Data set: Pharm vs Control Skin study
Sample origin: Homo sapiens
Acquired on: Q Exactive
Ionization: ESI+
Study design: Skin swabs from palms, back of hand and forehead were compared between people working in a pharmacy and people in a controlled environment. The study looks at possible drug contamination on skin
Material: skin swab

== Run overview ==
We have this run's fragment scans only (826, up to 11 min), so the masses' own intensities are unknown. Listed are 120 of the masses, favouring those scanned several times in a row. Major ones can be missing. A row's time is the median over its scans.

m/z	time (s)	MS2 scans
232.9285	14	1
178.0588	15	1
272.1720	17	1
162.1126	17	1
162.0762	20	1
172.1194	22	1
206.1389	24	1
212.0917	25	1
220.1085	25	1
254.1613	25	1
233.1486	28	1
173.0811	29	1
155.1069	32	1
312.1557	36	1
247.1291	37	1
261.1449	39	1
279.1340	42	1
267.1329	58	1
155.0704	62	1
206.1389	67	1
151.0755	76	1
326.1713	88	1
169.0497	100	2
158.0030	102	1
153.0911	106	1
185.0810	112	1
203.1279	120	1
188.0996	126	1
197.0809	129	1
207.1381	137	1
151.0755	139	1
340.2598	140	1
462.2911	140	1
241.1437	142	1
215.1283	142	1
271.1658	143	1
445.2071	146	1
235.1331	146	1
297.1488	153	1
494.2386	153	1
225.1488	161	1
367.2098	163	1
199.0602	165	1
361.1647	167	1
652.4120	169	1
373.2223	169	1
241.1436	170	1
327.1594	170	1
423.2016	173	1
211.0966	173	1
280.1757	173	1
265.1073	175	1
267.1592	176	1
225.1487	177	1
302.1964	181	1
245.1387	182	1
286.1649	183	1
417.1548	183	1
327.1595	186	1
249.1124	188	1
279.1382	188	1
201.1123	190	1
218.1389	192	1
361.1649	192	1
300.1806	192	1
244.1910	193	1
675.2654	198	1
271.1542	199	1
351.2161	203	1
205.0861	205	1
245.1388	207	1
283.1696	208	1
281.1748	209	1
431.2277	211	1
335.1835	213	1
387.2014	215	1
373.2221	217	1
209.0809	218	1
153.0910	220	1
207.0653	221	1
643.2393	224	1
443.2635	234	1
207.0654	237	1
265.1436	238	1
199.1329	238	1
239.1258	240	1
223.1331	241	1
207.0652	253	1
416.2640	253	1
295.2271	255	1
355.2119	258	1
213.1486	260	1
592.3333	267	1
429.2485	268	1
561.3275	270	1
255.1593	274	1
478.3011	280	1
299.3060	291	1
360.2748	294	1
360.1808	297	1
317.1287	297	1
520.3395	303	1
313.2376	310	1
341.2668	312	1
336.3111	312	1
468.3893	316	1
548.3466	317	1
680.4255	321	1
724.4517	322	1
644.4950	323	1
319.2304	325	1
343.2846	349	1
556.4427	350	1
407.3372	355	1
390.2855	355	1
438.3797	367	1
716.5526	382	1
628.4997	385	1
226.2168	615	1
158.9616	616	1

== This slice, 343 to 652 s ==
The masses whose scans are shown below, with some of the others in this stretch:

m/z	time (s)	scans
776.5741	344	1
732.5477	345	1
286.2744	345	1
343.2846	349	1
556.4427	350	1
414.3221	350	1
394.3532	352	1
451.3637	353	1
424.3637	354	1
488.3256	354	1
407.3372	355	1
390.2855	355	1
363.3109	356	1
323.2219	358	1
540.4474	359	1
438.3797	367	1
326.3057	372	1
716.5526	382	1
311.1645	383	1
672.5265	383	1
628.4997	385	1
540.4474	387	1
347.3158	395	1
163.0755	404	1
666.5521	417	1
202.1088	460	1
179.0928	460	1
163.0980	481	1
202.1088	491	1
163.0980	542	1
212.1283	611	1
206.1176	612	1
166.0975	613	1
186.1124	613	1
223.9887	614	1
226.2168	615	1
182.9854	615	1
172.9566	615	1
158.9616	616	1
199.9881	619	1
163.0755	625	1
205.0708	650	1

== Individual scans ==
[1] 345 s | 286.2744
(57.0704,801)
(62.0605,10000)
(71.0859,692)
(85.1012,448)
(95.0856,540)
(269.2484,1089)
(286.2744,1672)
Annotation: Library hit: Pentadecanoyl Ethanolamide; C17H35NO2; [M+H]+; CCCCCCCCCCCCCCC(=O)NCCO. The spectrum does not place double bonds or branches.
Assigned peaks: 57.0704 C4H9+ | 62.0605 C2H8NO+ | 71.0859 C5H11+ | 85.1012 C6H13+ | 95.0856 C7H11+ | 269.2484 C17H33O2+ loss of NH3 | 286.2744 precursor

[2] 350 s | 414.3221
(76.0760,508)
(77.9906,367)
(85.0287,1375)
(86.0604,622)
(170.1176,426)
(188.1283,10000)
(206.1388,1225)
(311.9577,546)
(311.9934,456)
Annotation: Composition C23H44NO5+; not identified further. Confidence 0.94.
Assigned peaks: 76.0760 C3H10NO+ | 85.0287 C4H5O2+ | 86.0604 C4H8NO+ | 170.1176 C9H16NO2+ | 188.1283 C9H18NO3+ | 206.1388 C9H20NO4+

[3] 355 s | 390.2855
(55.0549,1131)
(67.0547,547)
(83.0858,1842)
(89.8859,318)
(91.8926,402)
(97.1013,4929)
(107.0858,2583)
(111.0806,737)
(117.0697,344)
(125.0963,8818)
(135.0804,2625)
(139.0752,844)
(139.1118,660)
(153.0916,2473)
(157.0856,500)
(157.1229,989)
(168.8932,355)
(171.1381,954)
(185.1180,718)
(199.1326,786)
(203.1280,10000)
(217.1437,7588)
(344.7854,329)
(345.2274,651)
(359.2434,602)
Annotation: Ion C20H40NO6+, likely [M+NH4]+ of C20H36O6; structure open. Confidence 0.93.
Assigned peaks: 55.0549 C4H7+ | 67.0547 C5H7+ | 83.0858 C6H11+ | 97.1013 C7H13+ | 107.0858 C8H11+ | 111.0806 C7H11O+ | 125.0963 C8H13O+ | 135.0804 C9H11O+ | 139.0752 C8H11O2+ | 139.1118 C9H15O+ | 153.0916 C9H13O2+ | 157.0856 C8H13O3+ | 157.1229 C9H17O2+ | 171.1381 C10H19O2+ | 185.1180 C10H17O3+ | 199.1326 C11H19O3+ loss of C9H21NO3 | 203.1280 C10H19O4+ loss of C10H21NO2 | 217.1437 C11H21O4+ loss of C9H19NO2 | 345.2274 C18H33O6+ loss of C2H7N | 359.2434 C19H35O6+ loss of CH5N

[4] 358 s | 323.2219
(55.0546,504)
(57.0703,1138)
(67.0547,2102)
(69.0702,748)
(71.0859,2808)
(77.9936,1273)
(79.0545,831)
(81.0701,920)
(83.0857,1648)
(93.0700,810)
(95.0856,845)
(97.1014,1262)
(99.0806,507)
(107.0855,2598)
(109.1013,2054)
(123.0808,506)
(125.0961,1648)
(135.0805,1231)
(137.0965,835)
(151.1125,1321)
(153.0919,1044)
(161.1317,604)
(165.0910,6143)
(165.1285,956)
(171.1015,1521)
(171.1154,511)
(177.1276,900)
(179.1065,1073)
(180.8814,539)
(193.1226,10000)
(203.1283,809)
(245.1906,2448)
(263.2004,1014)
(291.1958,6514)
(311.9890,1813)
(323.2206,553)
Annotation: Ion C19H31O4+, likely [M+H]+ of C19H30O4; structure open. Confidence 0.94.
Assigned peaks: 55.0546 C4H7+ | 57.0703 C4H9+ | 67.0547 C5H7+ | 69.0702 C5H9+ | 71.0859 C5H11+ | 79.0545 C6H7+ | 81.0701 C6H9+ | 83.0857 C6H11+ | 93.0700 C7H9+ | 95.0856 C7H11+ | 97.1014 C7H13+ | 99.0806 C6H11O+ | 107.0855 C8H11+ | 109.1013 C8H13+ | 123.0808 C8H11O+ | 125.0961 C8H13O+ loss of C11H18O3 | 135.0805 C9H11O+ loss of C10H20O3 | 137.0965 C9H13O+ loss of C10H18O3 | 151.1125 C10H15O+ loss of C9H16O3 | 153.0919 C9H13O2+ loss of C10H18O2 | 161.1317 C12H17+ loss of C7H14O4 | 165.0910 C10H13O2+ loss of C9H18O2 | 165.1285 C11H17O+ loss of C8H14O3 | 171.1015 C9H15O3+ loss of C10H16O | 177.1276 C12H17O+ loss of C7H14O3 | 179.1065 C11H15O2+ loss of C8H16O2 | 193.1226 C12H17O2+ loss of C7H14O2 | 203.1283 C10H19O4+ loss of C9H12 | 245.1906 C17H25O+ loss of C2H6O3 | 263.2004 C17H27O2+ loss of C2H4O2 | 291.1958 C18H27O3+ loss of CH4O | 323.2206 precursor

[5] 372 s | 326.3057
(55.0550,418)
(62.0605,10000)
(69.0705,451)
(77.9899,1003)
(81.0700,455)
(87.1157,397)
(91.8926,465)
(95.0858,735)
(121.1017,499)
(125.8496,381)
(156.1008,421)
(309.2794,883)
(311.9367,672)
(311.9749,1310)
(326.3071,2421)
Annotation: Fragments are those of a N-acylethanolamine. Mass fits NAE 18:1, C20H39NO2, as [M+H]+. Double-bond position and branching are not determined.
Assigned peaks: 55.0550 C4H7+ | 62.0605 C2H8NO+ | 69.0705 C5H9+ | 81.0700 C6H9+ | 95.0858 C7H11+ | 121.1017 C9H13+ | 309.2794 C20H37O2+ loss of NH3 | 326.3071 precursor

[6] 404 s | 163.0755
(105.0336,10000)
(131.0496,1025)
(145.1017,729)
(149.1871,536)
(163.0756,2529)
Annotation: Ion C10H11O2+, likely [M+H]+ of C10H10O2; structure open. Confidence 0.96.
Structure candidates for C10H10O2 [M+H]+, most likely first: Allyl benzoate, C=CCOC(=O)c1ccccc1 0.26 | Benzoylacetone, CC(=O)CC(=O)c1ccccc1 0.07 | [6-(2-methoxyethenyl)cyclohexa-2,4-dien-1-ylidene]methanone, COC=CC1C=CC=CC1=C=O 0.05 | not listed 0.62
Assigned peaks: 105.0336 C7H5O+ loss of C3H6O | 131.0496 C9H7O+ loss of CH4O | 163.0756 precursor

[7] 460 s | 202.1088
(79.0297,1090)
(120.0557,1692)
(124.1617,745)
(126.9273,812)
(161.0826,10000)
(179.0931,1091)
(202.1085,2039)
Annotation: Composition C10H12N5+; not identified further. Confidence 1.00.
Assigned peaks: 79.0297 C4H3N2+ loss of C6H9N3 | 120.0557 C6H6N3+ loss of C4H6N2 | 161.0826 C8H9N4+ loss of C2H3N | 202.1085 precursor

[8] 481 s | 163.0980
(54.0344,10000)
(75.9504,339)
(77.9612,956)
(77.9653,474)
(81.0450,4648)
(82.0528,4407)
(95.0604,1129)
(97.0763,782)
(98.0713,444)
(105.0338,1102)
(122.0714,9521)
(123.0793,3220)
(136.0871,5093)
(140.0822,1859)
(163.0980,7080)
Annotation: Composition C8H11N4+; not identified further. Confidence 1.00.
Assigned peaks: 54.0344 C3H4N+ loss of C5H7N3 | 81.0450 C4H5N2+ loss of C4H6N2 | 95.0604 C5H7N2+ loss of C3H4N2 | 97.0763 C5H9N2+ loss of C3H2N2 | 98.0713 C4H8N3+ loss of C4H3N | 122.0714 C6H8N3+ loss of C2H3N | 123.0793 C6H9N3+• | 136.0871 C7H10N3+ loss of HCN | 163.0980 precursor

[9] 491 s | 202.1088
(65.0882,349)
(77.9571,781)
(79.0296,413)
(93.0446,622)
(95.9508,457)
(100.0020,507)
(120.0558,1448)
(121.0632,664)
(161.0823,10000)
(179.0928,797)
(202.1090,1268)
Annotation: Composition C10H12N5+; not identified further. Confidence 1.00.
Assigned peaks: 79.0296 C4H3N2+ loss of C6H9N3 | 93.0446 C5H5N2+ loss of C5H7N3 | 120.0558 C6H6N3+ loss of C4H6N2 | 161.0823 C8H9N4+ loss of C2H3N | 202.1090 precursor

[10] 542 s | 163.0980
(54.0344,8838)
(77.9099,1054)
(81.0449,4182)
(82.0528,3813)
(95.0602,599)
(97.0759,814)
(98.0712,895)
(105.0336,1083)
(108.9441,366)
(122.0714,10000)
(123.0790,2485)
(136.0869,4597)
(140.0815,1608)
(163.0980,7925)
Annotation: Composition C8H11N4+; not identified further. Confidence 1.00.
Assigned peaks: 54.0344 C3H4N+ loss of C5H7N3 | 81.0449 C4H5N2+ loss of C4H6N2 | 95.0602 C5H7N2+ loss of C3H4N2 | 97.0759 C5H9N2+ loss of C3H2N2 | 98.0712 C4H8N3+ loss of C4H3N | 122.0714 C6H8N3+ loss of C2H3N | 123.0790 C6H9N3+• | 136.0869 C7H10N3+ loss of HCN | 163.0980 precursor

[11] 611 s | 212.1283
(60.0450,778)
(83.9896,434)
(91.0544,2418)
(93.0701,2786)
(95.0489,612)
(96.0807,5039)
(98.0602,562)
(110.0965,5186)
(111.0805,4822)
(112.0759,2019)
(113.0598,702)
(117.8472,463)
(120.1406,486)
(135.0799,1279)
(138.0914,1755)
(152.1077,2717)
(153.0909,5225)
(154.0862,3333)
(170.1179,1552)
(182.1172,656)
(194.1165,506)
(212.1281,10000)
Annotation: Composition C11H18NO3+; not identified further. Confidence 0.99.
Assigned peaks: 60.0450 C2H6NO+ loss of C9H12O2 | 91.0544 C7H7+ loss of C4H11NO3 | 93.0701 C7H9+ loss of C4H9NO3 | 95.0489 C6H7O+ loss of C5H11NO2 | 96.0807 C6H10N+ loss of C5H8O3 | 98.0602 C5H8NO+ loss of C6H10O2 | 110.0965 C7H12N+ loss of C4H6O3 | 111.0805 C7H11O+ loss of C4H7NO2 | 112.0759 C6H10NO+ loss of C5H8O2 | 113.0598 C6H9O2+ loss of C5H9NO | 135.0799 C9H11O+ loss of C2H7NO2 | 138.0914 C8H12NO+ loss of C3H6O2 | 152.1077 C9H14NO+ loss of C2H4O2 | 153.0909 C9H13O2+ loss of C2H5NO | 154.0862 C8H12NO2+ loss of C3H6O | 170.1179 C9H16NO2+ loss of C2H2O | 182.1172 C10H16NO2+ loss of CH2O | 212.1281 precursor

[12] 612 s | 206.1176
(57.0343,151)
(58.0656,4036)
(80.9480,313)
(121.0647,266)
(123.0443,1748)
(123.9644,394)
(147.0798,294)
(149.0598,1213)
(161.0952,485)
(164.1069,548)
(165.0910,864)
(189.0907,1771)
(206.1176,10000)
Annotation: Composition C12H16NO2+; not identified further. Confidence 0.98.
Assigned peaks: 58.0656 C3H8N+ loss of C9H8O2 | 121.0647 C8H9O+ loss of C4H7NO | 123.0443 C7H7O2+ loss of C5H9N | 147.0798 C10H11O+ loss of C2H5NO | 149.0598 C9H9O2+ loss of C3H7N | 164.1069 C10H14NO+ loss of C2H2O | 165.0910 C10H13O2+ loss of C2H3N | 189.0907 C12H13O2+ loss of NH3 | 206.1176 precursor

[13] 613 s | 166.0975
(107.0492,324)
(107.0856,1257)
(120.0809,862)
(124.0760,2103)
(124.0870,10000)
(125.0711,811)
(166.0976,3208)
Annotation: Composition C8H12N3O+; not identified further. Confidence 0.99.
Assigned peaks: 124.0760 C7H10NO+ loss of CH2N2 | 124.0870 C6H10N3+ loss of C2H2O | 125.0711 C6H9N2O+ loss of C2H3N | 166.0976 precursor

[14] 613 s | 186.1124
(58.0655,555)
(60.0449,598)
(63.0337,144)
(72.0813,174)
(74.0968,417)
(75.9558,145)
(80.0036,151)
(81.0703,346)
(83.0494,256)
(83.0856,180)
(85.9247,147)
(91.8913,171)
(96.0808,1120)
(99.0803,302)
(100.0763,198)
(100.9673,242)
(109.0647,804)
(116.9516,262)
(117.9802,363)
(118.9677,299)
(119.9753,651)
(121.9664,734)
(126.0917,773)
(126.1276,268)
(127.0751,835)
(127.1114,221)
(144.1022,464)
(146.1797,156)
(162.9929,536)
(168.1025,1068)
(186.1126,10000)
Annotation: Composition C9H16NO3+; not identified further. Confidence 0.98.
Assigned peaks: 58.0655 C3H8N+ loss of C6H8O3 | 60.0449 C2H6NO+ loss of C7H10O2 | 72.0813 C4H10N+ loss of C5H6O3 | 74.0968 C4H12N+ loss of C5H4O3 | 81.0703 C6H9+ loss of C3H7NO3 | 83.0494 C5H7O+ loss of C4H9NO2 | 83.0856 C6H11+ loss of C3H5NO3 | 96.0808 C6H10N+ loss of C3H6O3 | 99.0803 C6H11O+ loss of C3H5NO2 | 100.0763 C5H10NO+ loss of C4H6O2 | 109.0647 C7H9O+ loss of C2H7NO2 | 126.0917 C7H12NO+ loss of C2H4O2 | 127.0751 C7H11O2+ loss of C2H5NO | 127.1114 C8H15O+ loss of CHNO2 | 144.1022 C7H14NO2+ loss of C2H2O | 168.1025 C9H14NO2+ loss of H2O | 186.1126 precursor

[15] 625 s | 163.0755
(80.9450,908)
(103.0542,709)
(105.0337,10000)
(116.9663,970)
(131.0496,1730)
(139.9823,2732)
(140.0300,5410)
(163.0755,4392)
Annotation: Composition C10H11O2+; not identified further. Confidence 0.94.
Structure candidates, most likely first: 3-hydroxypropyl benzoate, O=C(OCCCO)c1ccccc1 as [M+H-H2O]+ 0.05 | Benzoylacetone, CC(=O)CC(=O)c1ccccc1 as [M+H]+ 0.05 | Allyl benzoate, C=CCOC(=O)c1ccccc1 as [M+H]+ 0.04 | not listed 0.86
Assigned peaks: 103.0542 C8H7+ loss of C2H4O2 | 105.0337 C7H5O+ loss of C3H6O | 131.0496 C9H7O+ loss of CH4O | 163.0755 precursor

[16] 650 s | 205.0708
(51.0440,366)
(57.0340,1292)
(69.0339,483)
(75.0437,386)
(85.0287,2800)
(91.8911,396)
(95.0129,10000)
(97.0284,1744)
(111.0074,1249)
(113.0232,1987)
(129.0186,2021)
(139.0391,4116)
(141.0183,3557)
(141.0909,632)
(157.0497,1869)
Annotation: Ion C8H13O6+, likely [M+H]+ of C8H12O6; structure open. Confidence 0.86.
Assigned peaks: 57.0340 C3H5O+ loss of C5H8O5 | 69.0339 C4H5O+ loss of C4H8O5 | 85.0287 C4H5O2+ loss of C4H8O4 | 95.0129 C5H3O2+ | 97.0284 C5H5O2+ loss of C3H8O4 | 111.0074 C5H3O3+ | 113.0232 C5H5O3+ loss of C3H8O3 | 129.0186 C5H5O4+ loss of C3H8O2 | 139.0391 C7H7O3+ | 141.0183 C6H5O4+ | 157.0497 C7H9O4+ loss of CH4O2

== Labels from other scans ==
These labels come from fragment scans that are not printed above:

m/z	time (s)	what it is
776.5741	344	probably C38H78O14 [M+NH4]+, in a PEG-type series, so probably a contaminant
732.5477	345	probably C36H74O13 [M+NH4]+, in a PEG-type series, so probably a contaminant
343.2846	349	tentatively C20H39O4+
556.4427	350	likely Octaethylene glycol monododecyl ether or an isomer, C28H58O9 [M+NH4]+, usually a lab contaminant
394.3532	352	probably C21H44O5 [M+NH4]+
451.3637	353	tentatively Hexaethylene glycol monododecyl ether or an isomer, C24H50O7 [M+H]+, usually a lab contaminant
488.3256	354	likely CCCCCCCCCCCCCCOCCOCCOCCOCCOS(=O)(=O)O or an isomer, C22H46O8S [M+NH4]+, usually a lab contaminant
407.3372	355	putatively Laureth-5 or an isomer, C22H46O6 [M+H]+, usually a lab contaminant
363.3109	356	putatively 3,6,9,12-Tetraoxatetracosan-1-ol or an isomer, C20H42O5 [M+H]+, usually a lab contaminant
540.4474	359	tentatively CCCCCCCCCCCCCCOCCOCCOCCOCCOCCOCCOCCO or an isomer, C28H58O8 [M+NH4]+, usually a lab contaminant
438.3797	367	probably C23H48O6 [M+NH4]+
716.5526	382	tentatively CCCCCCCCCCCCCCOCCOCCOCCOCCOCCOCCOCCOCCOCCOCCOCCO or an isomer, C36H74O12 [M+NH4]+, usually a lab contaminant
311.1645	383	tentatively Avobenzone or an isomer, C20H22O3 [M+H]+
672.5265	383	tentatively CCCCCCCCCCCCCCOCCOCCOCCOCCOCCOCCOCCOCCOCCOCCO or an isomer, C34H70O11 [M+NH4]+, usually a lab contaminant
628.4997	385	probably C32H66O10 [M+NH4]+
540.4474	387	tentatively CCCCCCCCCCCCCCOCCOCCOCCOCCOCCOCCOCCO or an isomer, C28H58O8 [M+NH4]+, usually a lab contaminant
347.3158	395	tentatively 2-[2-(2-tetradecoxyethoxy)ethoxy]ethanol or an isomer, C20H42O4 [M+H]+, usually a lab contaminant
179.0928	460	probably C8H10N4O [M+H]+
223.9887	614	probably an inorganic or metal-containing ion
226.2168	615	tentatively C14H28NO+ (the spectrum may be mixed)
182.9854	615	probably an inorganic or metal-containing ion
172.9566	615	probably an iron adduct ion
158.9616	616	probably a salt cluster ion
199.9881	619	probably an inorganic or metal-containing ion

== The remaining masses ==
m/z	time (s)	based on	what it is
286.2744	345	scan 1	putatively Pentadecanoyl Ethanolamide or an isomer, C17H35NO2 [M+H]+
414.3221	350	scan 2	C23H44NO5+
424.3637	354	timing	probably [M+NH4]+ of the molecule that gives 407.3372 (putatively Laureth-5 or an isomer), usually a lab contaminant
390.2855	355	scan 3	probably C20H36O6 [M+NH4]+
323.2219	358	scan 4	probably C19H30O4 [M+H]+
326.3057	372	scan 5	NAE 18:1, C20H39NO2 [M+H]+
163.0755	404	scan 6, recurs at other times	probably C10H10O2 [M+H]+ (perhaps background, or a peak's tail)
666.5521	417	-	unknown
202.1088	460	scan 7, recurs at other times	C10H12N5+ (perhaps background, or a peak's tail)
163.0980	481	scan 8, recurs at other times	C8H11N4+ (perhaps background, or a peak's tail)
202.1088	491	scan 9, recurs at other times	C10H12N5+ (perhaps background, or a peak's tail)
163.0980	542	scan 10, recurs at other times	C8H11N4+ (perhaps background, or a peak's tail)
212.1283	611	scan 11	C11H18NO3+
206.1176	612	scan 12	C12H16NO2+
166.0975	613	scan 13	C8H12N3O+
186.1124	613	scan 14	C9H16NO3+
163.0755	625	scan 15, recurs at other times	C10H11O2+ (perhaps background, or a peak's tail)
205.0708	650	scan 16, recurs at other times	probably C8H12O6 [M+H]+ (perhaps background, or a peak's tail)

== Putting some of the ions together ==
- At 355 s, 2 masses probably come from one molecule, putatively Laureth-5 or an isomer (C22H46O6), usually a lab contaminant: 407.3372 [M+H]+ and 424.3637 [M+NH4]+.